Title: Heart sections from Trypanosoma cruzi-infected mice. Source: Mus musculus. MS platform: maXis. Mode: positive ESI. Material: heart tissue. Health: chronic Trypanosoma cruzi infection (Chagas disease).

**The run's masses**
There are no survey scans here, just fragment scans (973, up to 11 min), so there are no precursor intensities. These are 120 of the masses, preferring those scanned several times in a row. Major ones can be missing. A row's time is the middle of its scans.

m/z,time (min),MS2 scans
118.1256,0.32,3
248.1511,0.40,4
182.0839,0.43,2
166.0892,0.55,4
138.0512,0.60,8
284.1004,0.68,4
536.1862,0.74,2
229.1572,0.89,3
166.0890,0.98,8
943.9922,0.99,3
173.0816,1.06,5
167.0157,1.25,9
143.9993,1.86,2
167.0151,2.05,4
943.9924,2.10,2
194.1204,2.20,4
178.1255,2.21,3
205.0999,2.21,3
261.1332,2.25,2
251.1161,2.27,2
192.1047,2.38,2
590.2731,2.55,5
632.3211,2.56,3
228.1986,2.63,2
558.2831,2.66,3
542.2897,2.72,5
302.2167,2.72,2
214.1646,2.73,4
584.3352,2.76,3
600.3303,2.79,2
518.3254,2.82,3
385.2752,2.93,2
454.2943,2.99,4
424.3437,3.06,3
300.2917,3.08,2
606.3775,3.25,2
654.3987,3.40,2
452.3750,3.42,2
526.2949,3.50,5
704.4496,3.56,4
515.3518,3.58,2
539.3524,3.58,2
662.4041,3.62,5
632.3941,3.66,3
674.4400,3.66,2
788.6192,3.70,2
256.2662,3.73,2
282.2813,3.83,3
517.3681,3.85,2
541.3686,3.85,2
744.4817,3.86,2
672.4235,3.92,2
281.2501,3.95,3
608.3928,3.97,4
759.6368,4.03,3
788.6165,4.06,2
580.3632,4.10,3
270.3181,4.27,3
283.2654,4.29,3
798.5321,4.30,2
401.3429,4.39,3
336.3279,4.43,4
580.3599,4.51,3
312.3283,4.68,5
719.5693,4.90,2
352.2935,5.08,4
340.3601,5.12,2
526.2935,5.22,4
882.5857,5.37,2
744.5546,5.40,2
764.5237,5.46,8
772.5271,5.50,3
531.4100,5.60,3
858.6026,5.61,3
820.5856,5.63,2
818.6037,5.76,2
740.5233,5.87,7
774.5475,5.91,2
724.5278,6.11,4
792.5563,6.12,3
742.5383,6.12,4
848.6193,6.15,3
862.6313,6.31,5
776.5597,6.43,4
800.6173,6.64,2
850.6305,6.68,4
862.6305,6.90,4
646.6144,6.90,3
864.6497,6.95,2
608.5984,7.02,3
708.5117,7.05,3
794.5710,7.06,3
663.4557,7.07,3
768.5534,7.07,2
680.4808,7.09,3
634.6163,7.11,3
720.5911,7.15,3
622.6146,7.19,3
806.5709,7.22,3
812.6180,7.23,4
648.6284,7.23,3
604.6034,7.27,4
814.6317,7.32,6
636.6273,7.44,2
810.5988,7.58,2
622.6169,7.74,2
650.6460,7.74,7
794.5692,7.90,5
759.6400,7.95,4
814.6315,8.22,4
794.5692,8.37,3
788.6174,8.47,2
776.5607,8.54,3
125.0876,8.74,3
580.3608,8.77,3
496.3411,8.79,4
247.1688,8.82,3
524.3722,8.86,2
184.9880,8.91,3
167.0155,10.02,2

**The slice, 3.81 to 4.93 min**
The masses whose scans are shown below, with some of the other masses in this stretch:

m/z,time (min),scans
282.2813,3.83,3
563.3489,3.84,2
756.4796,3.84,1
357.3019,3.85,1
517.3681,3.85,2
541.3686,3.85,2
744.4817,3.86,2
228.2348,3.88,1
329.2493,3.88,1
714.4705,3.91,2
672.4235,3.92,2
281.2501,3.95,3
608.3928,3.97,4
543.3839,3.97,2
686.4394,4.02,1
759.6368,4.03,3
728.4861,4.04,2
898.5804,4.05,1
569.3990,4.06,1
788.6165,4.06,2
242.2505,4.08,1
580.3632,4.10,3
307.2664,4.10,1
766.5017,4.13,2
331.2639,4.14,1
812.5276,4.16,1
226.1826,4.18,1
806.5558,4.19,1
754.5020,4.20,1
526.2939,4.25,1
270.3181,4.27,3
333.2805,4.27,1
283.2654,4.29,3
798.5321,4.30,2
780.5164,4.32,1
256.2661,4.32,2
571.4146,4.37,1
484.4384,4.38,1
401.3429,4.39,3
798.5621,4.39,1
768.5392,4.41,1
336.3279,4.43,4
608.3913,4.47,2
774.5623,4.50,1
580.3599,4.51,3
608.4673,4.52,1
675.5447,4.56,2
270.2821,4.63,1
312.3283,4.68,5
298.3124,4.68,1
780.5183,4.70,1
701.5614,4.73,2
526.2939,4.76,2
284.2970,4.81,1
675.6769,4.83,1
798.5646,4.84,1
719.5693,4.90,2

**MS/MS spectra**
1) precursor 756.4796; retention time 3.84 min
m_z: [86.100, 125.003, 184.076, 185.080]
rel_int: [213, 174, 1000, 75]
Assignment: Likely the lipid PS 34:4 (C40H70NO10P, [M+H]+). Estimated probability 0.79.

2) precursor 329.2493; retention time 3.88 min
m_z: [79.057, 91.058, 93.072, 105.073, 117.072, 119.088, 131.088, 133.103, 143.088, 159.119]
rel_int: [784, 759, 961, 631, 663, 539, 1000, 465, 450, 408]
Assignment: Ion formula C22H33O2+; adduct and structure open. This scan alone may not settle the call. Much of the strong signal is not assigned to this ion.

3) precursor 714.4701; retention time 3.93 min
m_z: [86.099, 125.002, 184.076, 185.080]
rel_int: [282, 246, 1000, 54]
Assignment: Ion formula C38H69NO9P+; adduct and structure open. Estimated probability 0.90. Class: Glycerophospholipids.

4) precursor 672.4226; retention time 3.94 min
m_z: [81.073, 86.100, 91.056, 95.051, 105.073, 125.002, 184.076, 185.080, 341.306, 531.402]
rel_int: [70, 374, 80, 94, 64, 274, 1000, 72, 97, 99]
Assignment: Tentative composition C35H63NO9P+. Estimated probability 0.76.
Peak assignments: 95.051 = C6H7O+; 341.306 = C21H41O3+; 531.402 = C33H55O5+

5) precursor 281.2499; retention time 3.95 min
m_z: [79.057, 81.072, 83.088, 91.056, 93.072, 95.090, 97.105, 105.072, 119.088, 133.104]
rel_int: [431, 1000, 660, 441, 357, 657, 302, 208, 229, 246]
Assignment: Ion formula C18H33O2+; adduct and structure open. Much of the strong signal is not assigned to this ion.

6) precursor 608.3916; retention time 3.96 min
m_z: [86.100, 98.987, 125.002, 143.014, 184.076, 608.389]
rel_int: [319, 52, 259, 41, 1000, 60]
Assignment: Tentatively the lipid PC 22:1;O (C30H58NO9P, [M+H]+). Estimated probability 0.64.

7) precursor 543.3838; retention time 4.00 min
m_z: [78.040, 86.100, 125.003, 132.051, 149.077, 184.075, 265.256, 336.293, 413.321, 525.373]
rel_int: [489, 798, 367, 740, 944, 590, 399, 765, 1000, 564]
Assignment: Precursor loses H2O to 525.373.

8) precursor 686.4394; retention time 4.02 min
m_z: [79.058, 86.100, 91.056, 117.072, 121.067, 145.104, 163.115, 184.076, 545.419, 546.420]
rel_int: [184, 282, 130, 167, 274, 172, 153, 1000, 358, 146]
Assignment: Tentative composition C36H65NO9P+. This scan alone may not settle the call. Estimated probability 0.79.
Peak assignments: 545.419 = C34H57O5+

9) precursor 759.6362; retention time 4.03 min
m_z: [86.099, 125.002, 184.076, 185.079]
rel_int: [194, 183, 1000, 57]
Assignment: Level 3: SM 38:1;O2 | C43H87N2O6P | [M+H]+. Sum composition; the individual chains are not resolved.

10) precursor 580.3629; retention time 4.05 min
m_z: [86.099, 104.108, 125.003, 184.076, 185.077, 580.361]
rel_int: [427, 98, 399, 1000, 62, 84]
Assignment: C28H55NO9P+; most likely C28H54NO9P as [M+H]+. No structure assigned. Estimated probability 0.92.
Peak assignments: 104.108 = C5H14NO+; 580.361 = precursor

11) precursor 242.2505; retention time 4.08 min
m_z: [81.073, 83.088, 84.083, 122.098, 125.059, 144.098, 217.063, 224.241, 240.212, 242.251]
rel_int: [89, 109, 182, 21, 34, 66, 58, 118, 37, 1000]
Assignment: Precursor loses H2O to 224.241.

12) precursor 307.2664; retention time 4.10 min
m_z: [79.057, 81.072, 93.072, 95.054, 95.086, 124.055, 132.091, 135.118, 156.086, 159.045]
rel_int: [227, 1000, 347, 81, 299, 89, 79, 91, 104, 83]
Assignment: Low-mass fragments fit 135.118 C10H15+, 95.086 C7H11+.

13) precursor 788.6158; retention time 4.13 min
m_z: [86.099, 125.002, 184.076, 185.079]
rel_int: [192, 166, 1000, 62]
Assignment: [M+H]+ of PC 36:1, C44H86NO8P (rule-based lipid annotation). Only the total of carbons and double bonds is known.

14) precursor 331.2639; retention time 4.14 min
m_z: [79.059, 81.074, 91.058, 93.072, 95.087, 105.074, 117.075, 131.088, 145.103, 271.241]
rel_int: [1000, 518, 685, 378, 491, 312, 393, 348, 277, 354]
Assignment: Tentative composition C22H35O2+. Much of the strong signal is not assigned to this ion.

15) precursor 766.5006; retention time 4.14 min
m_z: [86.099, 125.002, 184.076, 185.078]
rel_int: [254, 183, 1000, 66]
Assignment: Tentatively the lipid PC 34:6;O (C42H72NO9P, [M+H]+). Estimated probability 0.67.

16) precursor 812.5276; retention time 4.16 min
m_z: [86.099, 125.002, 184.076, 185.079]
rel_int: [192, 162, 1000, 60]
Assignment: Formula only (level 4): ion C47H75NO8P+; adduct uncertain.

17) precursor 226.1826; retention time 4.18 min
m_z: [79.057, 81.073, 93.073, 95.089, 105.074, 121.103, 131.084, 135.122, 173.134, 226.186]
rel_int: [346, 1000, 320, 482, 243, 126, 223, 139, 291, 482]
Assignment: Ion formula C13H24NO2+; adduct and structure open. This scan alone may not settle the call. Much of the strong signal is not assigned to this ion.

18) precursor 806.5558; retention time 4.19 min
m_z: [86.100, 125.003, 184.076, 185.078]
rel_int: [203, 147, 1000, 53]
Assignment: Ion formula C42H81NO11P+; adduct and structure open. Estimated probability 0.96.

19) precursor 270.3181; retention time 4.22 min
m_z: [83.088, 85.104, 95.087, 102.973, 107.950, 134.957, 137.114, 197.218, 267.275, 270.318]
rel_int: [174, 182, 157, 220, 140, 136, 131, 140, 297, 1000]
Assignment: Tentative composition C18H40N+. This scan alone may not settle the call. Much of the strong signal is not assigned to this ion.

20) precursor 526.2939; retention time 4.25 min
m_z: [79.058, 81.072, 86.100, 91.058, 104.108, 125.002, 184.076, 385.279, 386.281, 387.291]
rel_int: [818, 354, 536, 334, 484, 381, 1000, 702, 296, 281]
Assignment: Ion formula C27H45NO7P+; adduct and structure open. This scan alone may not settle the call. Much of the strong signal is not assigned to this ion.

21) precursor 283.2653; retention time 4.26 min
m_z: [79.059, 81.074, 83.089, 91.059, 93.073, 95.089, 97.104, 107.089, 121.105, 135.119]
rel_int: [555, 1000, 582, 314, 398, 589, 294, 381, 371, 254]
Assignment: Tentative composition C18H35O2+. Much of the strong signal is not assigned to this ion.

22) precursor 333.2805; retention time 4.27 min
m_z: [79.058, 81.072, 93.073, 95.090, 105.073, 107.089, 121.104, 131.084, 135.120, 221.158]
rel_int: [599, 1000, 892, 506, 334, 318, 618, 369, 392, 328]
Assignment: Unknown.

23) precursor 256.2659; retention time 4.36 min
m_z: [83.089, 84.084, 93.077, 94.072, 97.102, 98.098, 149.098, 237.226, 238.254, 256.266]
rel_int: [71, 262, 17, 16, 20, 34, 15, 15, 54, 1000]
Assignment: Ion formula C16H34NO+; adduct and structure open. This scan alone may not settle the call.

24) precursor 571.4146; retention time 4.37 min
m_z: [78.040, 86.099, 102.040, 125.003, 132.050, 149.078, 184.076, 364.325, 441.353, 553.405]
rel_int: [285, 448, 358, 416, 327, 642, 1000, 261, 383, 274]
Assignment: Precursor loses H2O to 553.405.

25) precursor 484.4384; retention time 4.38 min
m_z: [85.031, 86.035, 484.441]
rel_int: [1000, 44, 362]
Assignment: Ion formula C29H58NO4+; adduct and structure open. This scan alone may not settle the call. Much of the strong signal is not assigned to this ion.

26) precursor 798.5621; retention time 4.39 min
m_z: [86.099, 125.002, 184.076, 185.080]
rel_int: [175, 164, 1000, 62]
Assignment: [M+H]+ of PC 36:4;O, C44H80NO9P. Estimated probability 0.96.

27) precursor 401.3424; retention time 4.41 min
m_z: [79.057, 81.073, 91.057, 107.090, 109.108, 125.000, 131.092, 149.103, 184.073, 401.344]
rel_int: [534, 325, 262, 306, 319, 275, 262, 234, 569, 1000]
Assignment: No annotation.

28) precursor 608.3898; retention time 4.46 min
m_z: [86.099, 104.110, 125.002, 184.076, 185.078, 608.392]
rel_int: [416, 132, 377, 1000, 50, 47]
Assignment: Tentatively the lipid PC 22:1;O (C30H58NO9P, [M+H]+). Estimated probability 0.64.

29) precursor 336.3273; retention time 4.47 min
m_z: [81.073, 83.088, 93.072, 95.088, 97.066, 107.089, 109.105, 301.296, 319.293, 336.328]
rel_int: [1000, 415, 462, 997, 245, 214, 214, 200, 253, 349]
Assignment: Ion formula C22H42NO+; adduct and structure open. This scan alone may not settle the call. Much of the strong signal is not assigned to this ion.

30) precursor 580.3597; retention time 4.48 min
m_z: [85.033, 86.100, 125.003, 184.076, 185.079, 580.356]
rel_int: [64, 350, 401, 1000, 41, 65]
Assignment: C28H55NO9P+; most likely C28H54NO9P as [M+H]+. No structure assigned. This scan alone may not settle the call. Estimated probability 0.80.

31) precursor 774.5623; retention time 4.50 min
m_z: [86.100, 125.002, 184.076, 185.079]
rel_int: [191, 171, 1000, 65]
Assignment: Ion formula C42H81NO9P+; adduct and structure open. Estimated probability 0.95. Class: Glycerophospholipids.

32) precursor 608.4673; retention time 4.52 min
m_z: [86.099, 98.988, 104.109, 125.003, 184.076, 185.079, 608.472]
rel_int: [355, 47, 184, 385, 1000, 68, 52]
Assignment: Lipid LPC 24:0 (C32H66NO7P, [M+H]+), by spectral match.

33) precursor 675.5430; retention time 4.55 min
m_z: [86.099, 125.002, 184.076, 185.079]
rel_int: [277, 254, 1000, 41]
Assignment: Ion formula C37H76N2O6P+; adduct and structure open. Estimated probability 1.00.

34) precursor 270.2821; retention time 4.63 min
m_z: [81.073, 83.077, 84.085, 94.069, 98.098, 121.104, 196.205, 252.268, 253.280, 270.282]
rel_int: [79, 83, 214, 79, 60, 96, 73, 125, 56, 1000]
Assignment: Ion formula C17H36NO+; adduct and structure open. This scan alone may not settle the call.

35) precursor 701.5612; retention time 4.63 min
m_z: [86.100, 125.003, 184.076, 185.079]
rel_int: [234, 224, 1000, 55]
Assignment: [M+H]+ of SM 34:2;O2, C39H77N2O6P. Estimated probability 0.98.

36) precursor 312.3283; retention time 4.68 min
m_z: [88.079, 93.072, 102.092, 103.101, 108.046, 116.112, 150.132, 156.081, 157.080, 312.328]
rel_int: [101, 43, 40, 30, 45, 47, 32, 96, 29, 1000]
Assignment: Tentative composition C20H42NO+. This scan alone may not settle the call.

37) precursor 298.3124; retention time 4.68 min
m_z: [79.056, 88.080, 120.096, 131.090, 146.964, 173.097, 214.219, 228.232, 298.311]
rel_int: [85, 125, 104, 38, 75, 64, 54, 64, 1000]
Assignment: Tentative composition C19H40NO+. This scan alone may not settle the call.

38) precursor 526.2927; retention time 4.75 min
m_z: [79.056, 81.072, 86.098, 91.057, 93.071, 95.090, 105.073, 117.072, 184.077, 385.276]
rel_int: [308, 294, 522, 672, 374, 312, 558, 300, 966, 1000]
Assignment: Ion formula C27H45NO7P+; adduct and structure open. Estimated probability 0.99.
Peak assignments: 79.056 = C6H7+; 93.071 = C7H9+; 385.276 = C25H37O3+

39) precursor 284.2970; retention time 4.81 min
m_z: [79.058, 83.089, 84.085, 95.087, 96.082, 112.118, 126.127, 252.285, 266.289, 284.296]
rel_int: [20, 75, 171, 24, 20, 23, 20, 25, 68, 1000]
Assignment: C18H38NO+; most likely C18H37NO as [M+H]+. No structure assigned.

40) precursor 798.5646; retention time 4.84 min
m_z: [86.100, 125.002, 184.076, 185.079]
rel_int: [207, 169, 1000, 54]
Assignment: [M+H]+ of PC 36:4;O, C44H80NO9P. Estimated probability 0.96.

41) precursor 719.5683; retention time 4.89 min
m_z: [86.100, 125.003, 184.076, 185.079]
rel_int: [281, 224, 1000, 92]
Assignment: C39H80N2O7P+; most likely C39H79N2O7P as [M+H]+. No structure assigned. Estimated probability 0.86.

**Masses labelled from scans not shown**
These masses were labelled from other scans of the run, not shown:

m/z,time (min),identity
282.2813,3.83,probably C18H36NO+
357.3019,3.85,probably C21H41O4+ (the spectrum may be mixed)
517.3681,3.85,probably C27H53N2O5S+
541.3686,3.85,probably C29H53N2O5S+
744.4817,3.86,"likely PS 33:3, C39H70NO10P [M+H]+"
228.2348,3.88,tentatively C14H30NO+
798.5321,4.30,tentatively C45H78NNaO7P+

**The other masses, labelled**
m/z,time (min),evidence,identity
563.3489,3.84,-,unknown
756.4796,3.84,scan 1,"likely PS 34:4, C40H70NO10P [M+H]+"
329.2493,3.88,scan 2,probably C22H33O2+ (the spectrum may be mixed)
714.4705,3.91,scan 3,C38H69NO9P+
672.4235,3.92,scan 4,tentatively C35H63NO9P+
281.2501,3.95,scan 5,probably C18H33O2+ (the spectrum may be mixed)
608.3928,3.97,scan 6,"tentatively PC 22:1;O, C30H58NO9P [M+H]+"
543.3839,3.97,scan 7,unknown
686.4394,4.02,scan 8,tentatively C36H65NO9P+
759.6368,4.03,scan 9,"SM 38:1;O2, C43H87N2O6P [M+H]+"
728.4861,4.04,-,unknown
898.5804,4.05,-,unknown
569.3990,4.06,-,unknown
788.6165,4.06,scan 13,"PC 36:1, C44H86NO8P [M+H]+"
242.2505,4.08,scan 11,unknown
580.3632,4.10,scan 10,probably C28H54NO9P [M+H]+
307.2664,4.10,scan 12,unknown
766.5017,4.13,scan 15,"tentatively PC 34:6;O, C42H72NO9P [M+H]+"
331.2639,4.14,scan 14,tentatively C22H35O2+ (the spectrum may be mixed)
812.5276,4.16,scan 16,C47H75NO8P+
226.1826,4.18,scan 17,probably C13H24NO2+ (the spectrum may be mixed)
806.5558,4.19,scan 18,C42H81NO11P+
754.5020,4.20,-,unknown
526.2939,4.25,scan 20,probably C27H45NO7P+ (the spectrum may be mixed)
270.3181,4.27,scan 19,tentatively C18H40N+ (the spectrum may be mixed)
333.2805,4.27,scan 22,unknown
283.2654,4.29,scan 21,tentatively C18H35O2+ (the spectrum may be mixed)
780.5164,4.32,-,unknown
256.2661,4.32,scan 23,probably C16H34NO+
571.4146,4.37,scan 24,unknown
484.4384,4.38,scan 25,probably C29H58NO4+ (the spectrum may be mixed)
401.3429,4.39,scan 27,unknown
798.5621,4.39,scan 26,"PC 36:4;O, C44H80NO9P [M+H]+"
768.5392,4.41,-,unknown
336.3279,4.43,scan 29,probably C22H42NO+ (the spectrum may be mixed)
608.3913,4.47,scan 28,"tentatively PC 22:1;O, C30H58NO9P [M+H]+"
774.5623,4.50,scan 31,C42H81NO9P+
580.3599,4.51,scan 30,probably C28H54NO9P [M+H]+
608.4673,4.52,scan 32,"putatively LPC 24:0, C32H66NO7P [M+H]+"
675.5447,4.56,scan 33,C37H76N2O6P+
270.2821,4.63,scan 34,probably C17H36NO+
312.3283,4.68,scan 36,tentatively C20H42NO+
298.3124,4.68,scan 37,tentatively C19H40NO+
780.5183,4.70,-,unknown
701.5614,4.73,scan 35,"SM 34:2;O2, C39H77N2O6P [M+H]+"
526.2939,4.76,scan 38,C27H45NO7P+
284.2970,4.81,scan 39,probably C18H37NO [M+H]+
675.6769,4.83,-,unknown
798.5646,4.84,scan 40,"PC 36:4;O, C44H80NO9P [M+H]+"
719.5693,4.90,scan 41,probably C39H79N2O7P [M+H]+